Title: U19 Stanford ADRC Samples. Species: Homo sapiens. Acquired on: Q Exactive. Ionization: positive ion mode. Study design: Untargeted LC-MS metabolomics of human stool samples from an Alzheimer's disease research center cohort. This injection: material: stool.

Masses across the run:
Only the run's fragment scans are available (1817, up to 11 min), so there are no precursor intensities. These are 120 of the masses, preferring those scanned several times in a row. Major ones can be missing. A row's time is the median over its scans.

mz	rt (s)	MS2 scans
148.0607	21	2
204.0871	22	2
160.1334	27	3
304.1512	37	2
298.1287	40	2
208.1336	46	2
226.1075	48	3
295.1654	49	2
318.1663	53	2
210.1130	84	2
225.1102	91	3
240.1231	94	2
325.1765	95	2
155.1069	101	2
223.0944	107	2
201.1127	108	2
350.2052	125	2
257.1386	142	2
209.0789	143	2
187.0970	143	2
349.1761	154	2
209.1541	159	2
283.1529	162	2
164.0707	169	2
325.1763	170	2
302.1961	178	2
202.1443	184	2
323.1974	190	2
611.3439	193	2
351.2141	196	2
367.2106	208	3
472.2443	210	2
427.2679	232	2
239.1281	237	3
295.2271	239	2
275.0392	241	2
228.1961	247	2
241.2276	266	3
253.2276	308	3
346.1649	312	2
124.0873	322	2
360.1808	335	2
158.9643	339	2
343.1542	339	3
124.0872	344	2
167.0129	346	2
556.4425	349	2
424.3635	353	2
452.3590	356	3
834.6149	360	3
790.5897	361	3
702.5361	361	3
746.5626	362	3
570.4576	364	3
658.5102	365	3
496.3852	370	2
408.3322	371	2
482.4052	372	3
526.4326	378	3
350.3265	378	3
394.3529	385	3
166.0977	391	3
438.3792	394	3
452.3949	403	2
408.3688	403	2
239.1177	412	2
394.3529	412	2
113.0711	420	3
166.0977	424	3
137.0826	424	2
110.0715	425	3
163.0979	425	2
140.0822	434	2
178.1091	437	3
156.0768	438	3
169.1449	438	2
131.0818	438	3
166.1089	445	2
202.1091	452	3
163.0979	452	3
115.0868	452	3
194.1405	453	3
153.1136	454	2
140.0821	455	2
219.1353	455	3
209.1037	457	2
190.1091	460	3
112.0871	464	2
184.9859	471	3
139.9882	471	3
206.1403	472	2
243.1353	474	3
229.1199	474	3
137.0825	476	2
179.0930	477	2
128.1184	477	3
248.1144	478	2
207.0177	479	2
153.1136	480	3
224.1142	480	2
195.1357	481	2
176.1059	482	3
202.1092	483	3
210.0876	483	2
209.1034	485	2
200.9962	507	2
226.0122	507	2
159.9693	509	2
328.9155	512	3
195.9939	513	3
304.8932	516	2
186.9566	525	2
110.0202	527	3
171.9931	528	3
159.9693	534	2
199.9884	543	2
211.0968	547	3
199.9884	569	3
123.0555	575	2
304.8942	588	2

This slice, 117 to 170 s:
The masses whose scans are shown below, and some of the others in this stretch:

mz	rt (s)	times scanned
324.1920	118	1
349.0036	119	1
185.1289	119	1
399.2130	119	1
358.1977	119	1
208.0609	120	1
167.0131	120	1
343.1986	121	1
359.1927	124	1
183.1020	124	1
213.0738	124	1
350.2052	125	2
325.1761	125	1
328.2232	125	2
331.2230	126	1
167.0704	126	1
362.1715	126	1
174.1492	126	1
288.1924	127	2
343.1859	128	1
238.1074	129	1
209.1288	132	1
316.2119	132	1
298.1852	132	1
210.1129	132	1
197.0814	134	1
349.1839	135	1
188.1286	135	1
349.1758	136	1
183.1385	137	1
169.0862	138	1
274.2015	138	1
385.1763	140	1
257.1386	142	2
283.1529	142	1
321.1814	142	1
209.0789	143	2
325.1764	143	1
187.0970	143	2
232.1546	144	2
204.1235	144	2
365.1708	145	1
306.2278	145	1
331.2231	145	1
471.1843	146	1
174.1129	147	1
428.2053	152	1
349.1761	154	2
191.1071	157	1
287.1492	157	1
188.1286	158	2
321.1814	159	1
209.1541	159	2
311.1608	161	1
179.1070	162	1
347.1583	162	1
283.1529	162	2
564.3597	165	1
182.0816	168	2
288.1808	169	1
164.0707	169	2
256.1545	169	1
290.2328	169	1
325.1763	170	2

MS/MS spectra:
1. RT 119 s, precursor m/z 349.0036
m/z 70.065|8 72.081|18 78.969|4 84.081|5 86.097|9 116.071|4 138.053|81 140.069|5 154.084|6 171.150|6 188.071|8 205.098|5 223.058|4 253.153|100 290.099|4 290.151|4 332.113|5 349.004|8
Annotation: Best ion formula, uncertain: C11H10N4NaO4S2+. This ion alone may not settle the call.

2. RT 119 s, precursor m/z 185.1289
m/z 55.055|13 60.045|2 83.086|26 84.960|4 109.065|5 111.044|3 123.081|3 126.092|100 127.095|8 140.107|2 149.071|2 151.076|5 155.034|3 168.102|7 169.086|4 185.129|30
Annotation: Ion C9H17N2O2+, likely [M+H]+ of C9H16N2O2; structure open.
Assigned peaks: 55.055 = C4H7+; 83.086 = C6H11+; 109.065 = C7H9O+ (C2H8N2O lost); 126.092 = C7H12NO+ (C2H5NO lost); 168.102 = C9H14NO2+ (NH3 lost); 185.129 = precursor

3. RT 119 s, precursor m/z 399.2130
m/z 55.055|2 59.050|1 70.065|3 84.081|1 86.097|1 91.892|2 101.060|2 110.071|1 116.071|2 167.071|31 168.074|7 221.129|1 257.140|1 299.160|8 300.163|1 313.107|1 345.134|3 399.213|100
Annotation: Tentative formulas, best first: C19H31N2O7+ 0.55. Assuming C19H31N2O7+: peaks explained: 299.160 C14H23N2O5+, 167.071 C9H11O3+, 116.071 C5H10NO2+, 101.060 C5H9O2+, 70.065 C4H8N+, 55.055 C4H7+. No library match.

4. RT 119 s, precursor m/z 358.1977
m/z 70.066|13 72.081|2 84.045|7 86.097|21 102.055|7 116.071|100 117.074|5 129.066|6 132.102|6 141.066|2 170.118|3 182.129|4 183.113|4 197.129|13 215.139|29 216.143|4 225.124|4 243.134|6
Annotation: Tentatively Glu-Ile-Pro, CCC(C)C(NC(=O)C(N)CCC(=O)O)C(=O)N1CCCC1C(=O)O or a related isomer (C16H27N3O6, [M+H]+). Class: Carboxylic acids and derivatives.
Candidates for C16H27N3O6 [M+H]+, with the chance of each: Glu-Ile-Pro, CCC(C)C(NC(=O)C(N)CCC(=O)O)C(=O)N1CCCC1C(=O)O (0.24); Glu-Leu-Pro, CC(C)CC(NC(=O)C(N)CCC(=O)O)C(=O)N1CCCC1C(=O)O (0.11); not listed (0.65)
Assigned peaks: 70.066 = C4H8N+; 84.045 = C4H6NO+; 86.097 = C5H12N+; 102.055 = C4H8NO2+; 116.071 = C5H10NO2+; 129.066 = C5H9N2O2+; 132.102 = C6H14NO2+; 182.129 = C9H16N3O+; 183.113 = C9H15N2O2+; 197.129 = C10H17N2O2+; 215.139 = C10H19N2O3+; 243.134 = C11H19N2O4+

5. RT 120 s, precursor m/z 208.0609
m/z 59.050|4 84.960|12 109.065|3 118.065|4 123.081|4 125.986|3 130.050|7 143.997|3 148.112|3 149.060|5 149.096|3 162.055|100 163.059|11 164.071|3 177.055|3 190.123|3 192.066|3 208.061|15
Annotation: Ion C10H10NO4+, likely [M+H]+ of C10H9NO4; structure open.
Assigned peaks: 149.060 = C9H9O2+ (CHNO2 lost); 162.055 = C9H8NO2+ (CH2O2 lost); 208.061 = precursor

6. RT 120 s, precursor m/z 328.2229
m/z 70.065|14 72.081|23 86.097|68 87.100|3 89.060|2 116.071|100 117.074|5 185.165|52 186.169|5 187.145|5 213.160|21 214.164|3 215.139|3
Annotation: Ion C16H30N3O4+, likely [M+H]+ of C16H29N3O4; structure open. Class: Carboxylic acids and derivatives.
Candidates for C16H29N3O4 [M+H]+, with the chance of each: Ile-Val-Pro, CCC(C)C(N)C(=O)NC(C(=O)N1CCCC1C(=O)O)C(C)C (0.10); Val-Ile-Pro, CCC(C)C(NC(=O)C(N)C(C)C)C(=O)N1CCCC1C(=O)O (0.08); Leu-Val-Pro, CC(C)CC(N)C(=O)NC(C(=O)N1CCCC1C(=O)O)C(C)C (0.06); Val-Leu-Pro, CC(C)CC(NC(=O)C(N)C(C)C)C(=O)N1CCCC1C(=O)O (0.04); not listed (0.72)
Assigned peaks: 70.065 = C4H8N+; 72.081 = C4H10N+; 86.097 = C5H12N+; 116.071 = C5H10NO2+; 185.165 = C10H21N2O+; 187.145 = C9H19N2O2+; 213.160 = C11H21N2O2+

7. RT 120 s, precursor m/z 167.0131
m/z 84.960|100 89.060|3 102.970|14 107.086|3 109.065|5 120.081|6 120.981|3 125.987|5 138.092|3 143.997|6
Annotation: Reads as inorganic or metal-containing ion.

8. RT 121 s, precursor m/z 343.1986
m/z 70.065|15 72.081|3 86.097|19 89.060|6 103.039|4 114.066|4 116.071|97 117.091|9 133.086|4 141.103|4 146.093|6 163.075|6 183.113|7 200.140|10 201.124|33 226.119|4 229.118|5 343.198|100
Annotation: Ion C15H27N4O5+, likely [M+H]+ of C15H26N4O5; structure open.
Assigned peaks: 70.065 = C4H8N+; 86.097 = C5H12N+; 89.060 = C4H9O2+; 103.039 = C4H7O3+; 114.066 = C4H8N3O+; 116.071 = C5H10NO2+; 117.091 = C6H13O2+; 133.086 = C6H13O3+; 146.093 = C5H12N3O2+; 163.075 = C10H11O2+; 183.113 = C9H15N2O2+; 200.140 = C9H18N3O2+; 201.124 = C9H17N2O3+; 229.118 = C10H17N2O4+; 343.198 = precursor

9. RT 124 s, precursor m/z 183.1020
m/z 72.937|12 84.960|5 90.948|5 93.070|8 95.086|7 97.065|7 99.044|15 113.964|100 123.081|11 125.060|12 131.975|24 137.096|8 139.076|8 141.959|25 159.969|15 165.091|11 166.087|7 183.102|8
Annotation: Reads as inorganic or metal-containing ion.

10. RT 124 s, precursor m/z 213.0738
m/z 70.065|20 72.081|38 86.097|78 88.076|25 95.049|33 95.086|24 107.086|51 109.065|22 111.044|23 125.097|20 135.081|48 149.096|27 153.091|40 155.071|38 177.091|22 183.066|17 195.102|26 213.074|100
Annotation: Small ions: 70.065 C4H8N+. Commonly read as 70.065 (proline immonium), though other structures fit. No formula scored well. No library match.

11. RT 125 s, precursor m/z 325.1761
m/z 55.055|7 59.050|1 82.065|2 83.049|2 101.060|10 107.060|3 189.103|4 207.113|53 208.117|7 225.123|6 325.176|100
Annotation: Best ion formula, uncertain: C16H25N2O5+. A better scan would help confirm this.
Assigned peaks: 55.055 = C4H7+; 83.049 = C5H7O+; 101.060 = C5H9O2+; 107.060 = C6H7N2+; 189.103 = C11H13N2O+; 207.113 = C11H15N2O2+; 225.123 = C11H17N2O3+; 325.176 = precursor

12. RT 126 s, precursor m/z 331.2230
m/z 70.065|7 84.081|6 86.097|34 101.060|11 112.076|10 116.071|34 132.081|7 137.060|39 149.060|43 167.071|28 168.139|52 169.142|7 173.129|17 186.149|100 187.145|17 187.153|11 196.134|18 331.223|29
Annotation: Ion C16H31N2O5+, likely [M+H]+ of C16H30N2O5; structure open. Class: Carboxylic acids and derivatives.
Assigned peaks: 70.065 = C4H8N+; 84.081 = C5H10N+; 86.097 = C5H12N+; 101.060 = C5H9O2+; 112.076 = C6H10NO+; 116.071 = C5H10NO2+; 132.081 = C9H10N+; 137.060 = C8H9O2+; 149.060 = C9H9O2+; 167.071 = C9H11O3+; 168.139 = C10H18NO+; 173.129 = C8H17N2O2+; 186.149 = C10H20NO2+; 187.145 = C9H19N2O2+; 196.134 = C11H18NO2+; 331.223 = precursor

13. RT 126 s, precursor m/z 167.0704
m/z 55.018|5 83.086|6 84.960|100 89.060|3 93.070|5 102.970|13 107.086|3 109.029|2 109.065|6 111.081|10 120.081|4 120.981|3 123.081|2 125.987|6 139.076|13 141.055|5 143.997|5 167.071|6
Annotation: Composition C9H11O3+; not identified further. Much of the strong signal is not assigned to this ion.

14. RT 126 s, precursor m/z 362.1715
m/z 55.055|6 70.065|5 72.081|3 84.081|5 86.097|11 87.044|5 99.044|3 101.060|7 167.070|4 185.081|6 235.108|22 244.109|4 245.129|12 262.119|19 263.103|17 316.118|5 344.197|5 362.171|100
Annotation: Best ion formula, uncertain: C18H24N3O5+.
Assigned peaks: 55.055 = C4H7+; 70.065 = C4H8N+; 72.081 = C4H10N+; 84.081 = C5H10N+; 86.097 = C5H12N+; 87.044 = C4H7O2+; 99.044 = C5H7O2+; 101.060 = C5H9O2+; 167.070 = C9H11O3+; 185.081 = C9H13O4+; 235.108 = C12H15N2O3+; 244.109 = C13H14N3O2+; 245.129 = C14H17N2O2+; 262.119 = C13H16N3O3+; 263.103 = C13H15N2O4+ (C5H9NO lost); 316.118 = C17H18NO5+ (CH6N2 lost); 362.171 = precursor

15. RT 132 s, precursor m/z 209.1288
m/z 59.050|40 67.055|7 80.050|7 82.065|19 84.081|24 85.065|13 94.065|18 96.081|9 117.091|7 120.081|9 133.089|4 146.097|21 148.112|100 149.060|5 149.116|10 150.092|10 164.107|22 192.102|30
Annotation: Composition C11H17N2O2+; not identified further.
Assigned peaks: 59.050 = C3H7O+; 67.055 = C5H7+; 80.050 = C5H6N+; 82.065 = C5H8N+; 84.081 = C5H10N+; 85.065 = C5H9O+; 94.065 = C6H8N+; 96.081 = C6H10N+; 117.091 = C6H13O2+ (C5H4N2 lost); 120.081 = C8H10N+ (C3H7NO2 lost); 146.097 = C10H12N+ (CH5NO2 lost); 148.112 = C10H14N+ (CH3NO2 lost); 149.060 = C9H9O2+ (C2H8N2 lost); 150.092 = C9H12NO+ (C2H5NO lost); 164.107 = C10H14NO+ (CH3NO lost); 192.102 = C11H14NO2+ (NH3 lost)

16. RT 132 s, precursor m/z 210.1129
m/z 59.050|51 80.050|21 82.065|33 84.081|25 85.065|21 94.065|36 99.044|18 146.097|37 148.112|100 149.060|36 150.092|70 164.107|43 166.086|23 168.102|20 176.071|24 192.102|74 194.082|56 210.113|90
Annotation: Composition C11H16NO3+; not identified further.
Assigned peaks: 59.050 = C3H7O+; 80.050 = C5H6N+; 82.065 = C5H8N+; 84.081 = C5H10N+; 85.065 = C5H9O+; 94.065 = C6H8N+; 99.044 = C5H7O2+; 146.097 = C10H12N+ (CH2O2 + H2O lost); 148.112 = C10H14N+ (CH2O3 lost); 149.060 = C9H9O2+ (C2H7NO lost); 150.092 = C9H12NO+ (C2H4O2 lost); 164.107 = C10H14NO+ (CH2O2 lost); 166.086 = C9H12NO2+ (C2H4O lost); 168.102 = C9H14NO2+ (C2H2O lost); 176.071 = C10H10NO2+; 192.102 = C11H14NO2+ (H2O lost); 194.082 = C10H12NO3+ (CH4 lost); 210.113 = precursor

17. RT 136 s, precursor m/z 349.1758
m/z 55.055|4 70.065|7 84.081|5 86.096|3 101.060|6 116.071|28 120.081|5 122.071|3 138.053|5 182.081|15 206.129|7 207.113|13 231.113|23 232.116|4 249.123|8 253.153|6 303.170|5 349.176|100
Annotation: Ion C18H25N2O5+, likely [M+H]+ of C18H24N2O5; structure open. A better scan would help confirm this.
Candidates for C18H24N2O5 [M+H]+, with the chance of each: Enalaprilat, CC(NC(CCc1ccccc1)C(=O)O)C(=O)N1CCCC1C(=O)O (0.36); Funebrine, CC1OC(=O)C(N=Cc2ccc(CO)n2C2C(=O)OC(C)C2C)C1C (0.05); CCCC(=O)NC(Cc1ccc(O)cc1)C(=O)N1CCCC1C(=O)O (in silico) (0.04); not listed (0.55)
Assigned peaks: 55.055 = C4H7+; 70.065 = C4H8N+; 84.081 = C5H10N+; 86.096 = C5H12N+; 101.060 = C5H9O2+; 116.071 = C5H10NO2+; 120.081 = C8H10N+; 182.081 = C9H12NO3+; 207.113 = C11H15N2O2+; 231.113 = C13H15N2O2+; 249.123 = C13H17N2O3+; 349.176 = precursor

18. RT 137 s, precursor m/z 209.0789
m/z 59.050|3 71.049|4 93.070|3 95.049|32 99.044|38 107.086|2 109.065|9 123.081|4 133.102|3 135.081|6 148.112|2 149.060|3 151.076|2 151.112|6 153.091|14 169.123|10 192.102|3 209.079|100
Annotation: Small ions: 153.091 C9H13O2+, 123.081 C8H11O+, 109.065 C7H9O+, 107.086 C8H11+, 99.044 C5H7O2+, 95.049 C6H7O+, 93.070 C7H9+, 71.049 C4H7O+, 59.050 C3H7O+. No formula scored well. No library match.

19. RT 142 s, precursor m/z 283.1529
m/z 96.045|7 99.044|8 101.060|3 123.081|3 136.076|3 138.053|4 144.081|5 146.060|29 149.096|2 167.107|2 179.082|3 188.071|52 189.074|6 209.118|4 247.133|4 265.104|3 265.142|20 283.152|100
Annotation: Best ion formula, uncertain: C13H24NaO5+. A better scan would help confirm this.

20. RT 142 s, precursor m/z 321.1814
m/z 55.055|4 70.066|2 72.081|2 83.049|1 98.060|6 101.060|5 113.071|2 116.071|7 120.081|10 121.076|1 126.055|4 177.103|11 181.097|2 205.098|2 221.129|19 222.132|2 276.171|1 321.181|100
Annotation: Best ion formula, uncertain: C17H25N2O4+. This ion alone may not settle the call.
Assigned peaks: 55.055 = C4H7+; 70.066 = C4H8N+; 72.081 = C4H10N+; 83.049 = C5H7O+; 98.060 = C5H8NO+; 101.060 = C5H9O2+; 113.071 = C5H9N2O+; 116.071 = C5H10NO2+; 120.081 = C8H10N+; 121.076 = C7H9N2+; 126.055 = C6H8NO2+; 177.103 = C10H13N2O+; 181.097 = C9H13N2O2+; 205.098 = C11H13N2O2+; 221.129 = C12H17N2O2+; 321.181 = precursor

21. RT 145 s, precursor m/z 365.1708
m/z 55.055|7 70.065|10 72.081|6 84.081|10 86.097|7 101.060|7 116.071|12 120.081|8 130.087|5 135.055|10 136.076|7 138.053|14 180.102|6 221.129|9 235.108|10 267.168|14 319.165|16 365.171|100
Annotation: Best ion formula, uncertain: C18H25N2O6+.
Assigned peaks: 55.055 = C4H7+; 70.065 = C4H8N+; 72.081 = C4H10N+; 84.081 = C5H10N+; 86.097 = C5H12N+; 101.060 = C5H9O2+; 116.071 = C5H10NO2+; 120.081 = C8H10N+; 130.087 = C6H12NO2+; 135.055 = C7H7N2O+; 136.076 = C8H10NO+; 180.102 = C10H14NO2+; 221.129 = C12H17N2O2+; 235.108 = C12H15N2O3+; 319.165 = C17H23N2O4+ (CH2O2 lost); 365.171 = precursor

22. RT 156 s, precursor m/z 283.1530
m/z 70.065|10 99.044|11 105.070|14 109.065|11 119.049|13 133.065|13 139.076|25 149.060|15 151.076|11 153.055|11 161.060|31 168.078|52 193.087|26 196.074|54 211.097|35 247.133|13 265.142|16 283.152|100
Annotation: Neutral losses: H2O to 265.142, 2 H2O to 247.133. Small ions: 153.055 C8H9O3+, 151.076 C9H11O2+, 139.076 C8H11O2+, 109.065 C7H9O+, 105.070 C8H9+, 99.044 C5H7O2+, 70.065 C4H8N+. Commonly read as 70.065 (proline immonium), though other structures fit. No formula scored well. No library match.

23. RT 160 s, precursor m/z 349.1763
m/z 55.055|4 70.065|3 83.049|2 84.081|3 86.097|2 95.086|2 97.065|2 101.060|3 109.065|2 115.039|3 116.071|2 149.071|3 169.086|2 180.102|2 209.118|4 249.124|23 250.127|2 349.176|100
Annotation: Best ion formula, uncertain: C18H25N2O5+. A better scan would help confirm this.
Assigned peaks: 55.055 = C4H7+; 70.065 = C4H8N+; 83.049 = C5H7O+; 84.081 = C5H10N+; 86.097 = C5H12N+; 95.086 = C7H11+; 97.065 = C6H9O+; 101.060 = C5H9O2+; 109.065 = C7H9O+; 115.039 = C5H7O3+; 116.071 = C5H10NO2+; 149.071 = C8H9N2O+; 169.086 = C9H13O3+; 180.102 = C10H14NO2+; 209.118 = C12H17O3+; 249.124 = C13H17N2O3+; 349.176 = precursor

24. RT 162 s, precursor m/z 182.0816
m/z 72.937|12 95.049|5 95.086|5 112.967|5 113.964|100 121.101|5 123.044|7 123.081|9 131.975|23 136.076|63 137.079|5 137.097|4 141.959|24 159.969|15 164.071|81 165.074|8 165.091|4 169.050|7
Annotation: Ion C9H12NO3+, likely [M+H]+ of C9H11NO3; structure open. Much of the strong signal is not assigned to this ion.

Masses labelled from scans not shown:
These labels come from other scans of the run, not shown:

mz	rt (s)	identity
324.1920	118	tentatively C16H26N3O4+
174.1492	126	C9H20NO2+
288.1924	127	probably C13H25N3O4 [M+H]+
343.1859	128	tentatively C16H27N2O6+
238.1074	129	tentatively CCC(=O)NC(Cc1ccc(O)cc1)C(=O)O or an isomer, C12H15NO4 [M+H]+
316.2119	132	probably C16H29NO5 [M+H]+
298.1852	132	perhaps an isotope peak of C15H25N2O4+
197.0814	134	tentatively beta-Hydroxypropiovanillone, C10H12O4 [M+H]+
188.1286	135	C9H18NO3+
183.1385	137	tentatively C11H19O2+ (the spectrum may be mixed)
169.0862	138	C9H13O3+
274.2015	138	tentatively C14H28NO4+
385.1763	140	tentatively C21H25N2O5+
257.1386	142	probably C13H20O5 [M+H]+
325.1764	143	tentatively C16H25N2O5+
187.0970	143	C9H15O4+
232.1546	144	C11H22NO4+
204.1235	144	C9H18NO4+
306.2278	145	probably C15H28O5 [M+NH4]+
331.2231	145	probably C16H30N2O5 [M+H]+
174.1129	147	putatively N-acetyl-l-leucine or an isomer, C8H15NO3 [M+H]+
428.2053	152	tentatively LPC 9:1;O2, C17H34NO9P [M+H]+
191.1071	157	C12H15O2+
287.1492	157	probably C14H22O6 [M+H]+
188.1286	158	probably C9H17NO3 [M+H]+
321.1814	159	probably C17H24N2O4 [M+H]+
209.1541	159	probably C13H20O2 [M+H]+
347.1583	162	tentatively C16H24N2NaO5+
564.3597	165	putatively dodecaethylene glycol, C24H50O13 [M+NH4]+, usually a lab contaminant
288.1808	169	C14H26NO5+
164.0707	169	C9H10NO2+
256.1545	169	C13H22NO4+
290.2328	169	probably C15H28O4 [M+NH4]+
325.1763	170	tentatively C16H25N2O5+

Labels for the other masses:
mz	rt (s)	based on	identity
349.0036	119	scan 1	tentatively C11H10N4NaO4S2+
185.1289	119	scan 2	probably C9H16N2O2 [M+H]+
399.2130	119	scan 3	unknown
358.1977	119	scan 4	tentatively Glu-Ile-Pro or an isomer, C16H27N3O6 [M+H]+
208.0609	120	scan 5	probably C10H9NO4 [M+H]+
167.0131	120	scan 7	probably an inorganic or metal-containing ion
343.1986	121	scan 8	probably C15H26N4O5 [M+H]+
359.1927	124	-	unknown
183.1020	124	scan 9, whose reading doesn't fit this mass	unknown
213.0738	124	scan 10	unknown
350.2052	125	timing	probably [M+Na]+ of the molecule that gives 328.2232 (C16H29N3O4)
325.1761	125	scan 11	tentatively C16H25N2O5+
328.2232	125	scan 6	probably C16H29N3O4 [M+H]+
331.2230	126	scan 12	probably C16H30N2O5 [M+H]+
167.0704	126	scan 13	probably C9H11O3+ (the spectrum may be mixed)
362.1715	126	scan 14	tentatively C18H24N3O5+
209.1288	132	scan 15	C11H17N2O2+
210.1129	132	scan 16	C11H16NO3+
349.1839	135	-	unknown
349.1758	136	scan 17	probably C18H24N2O5 [M+H]+
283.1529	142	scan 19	tentatively C13H24NaO5+
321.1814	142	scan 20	tentatively C17H25N2O4+
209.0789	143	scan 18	unknown
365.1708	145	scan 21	tentatively C18H25N2O6+
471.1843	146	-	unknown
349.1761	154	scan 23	tentatively C18H25N2O5+
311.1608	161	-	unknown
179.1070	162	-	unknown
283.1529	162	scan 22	unknown
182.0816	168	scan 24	probably C9H11NO3 [M+H]+ (the spectrum may be mixed)

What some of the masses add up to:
- At 125 s, 2 masses probably come from one molecule, C16H29N3O4: 328.2232 [M+H]+ and 350.2052 [M+Na]+.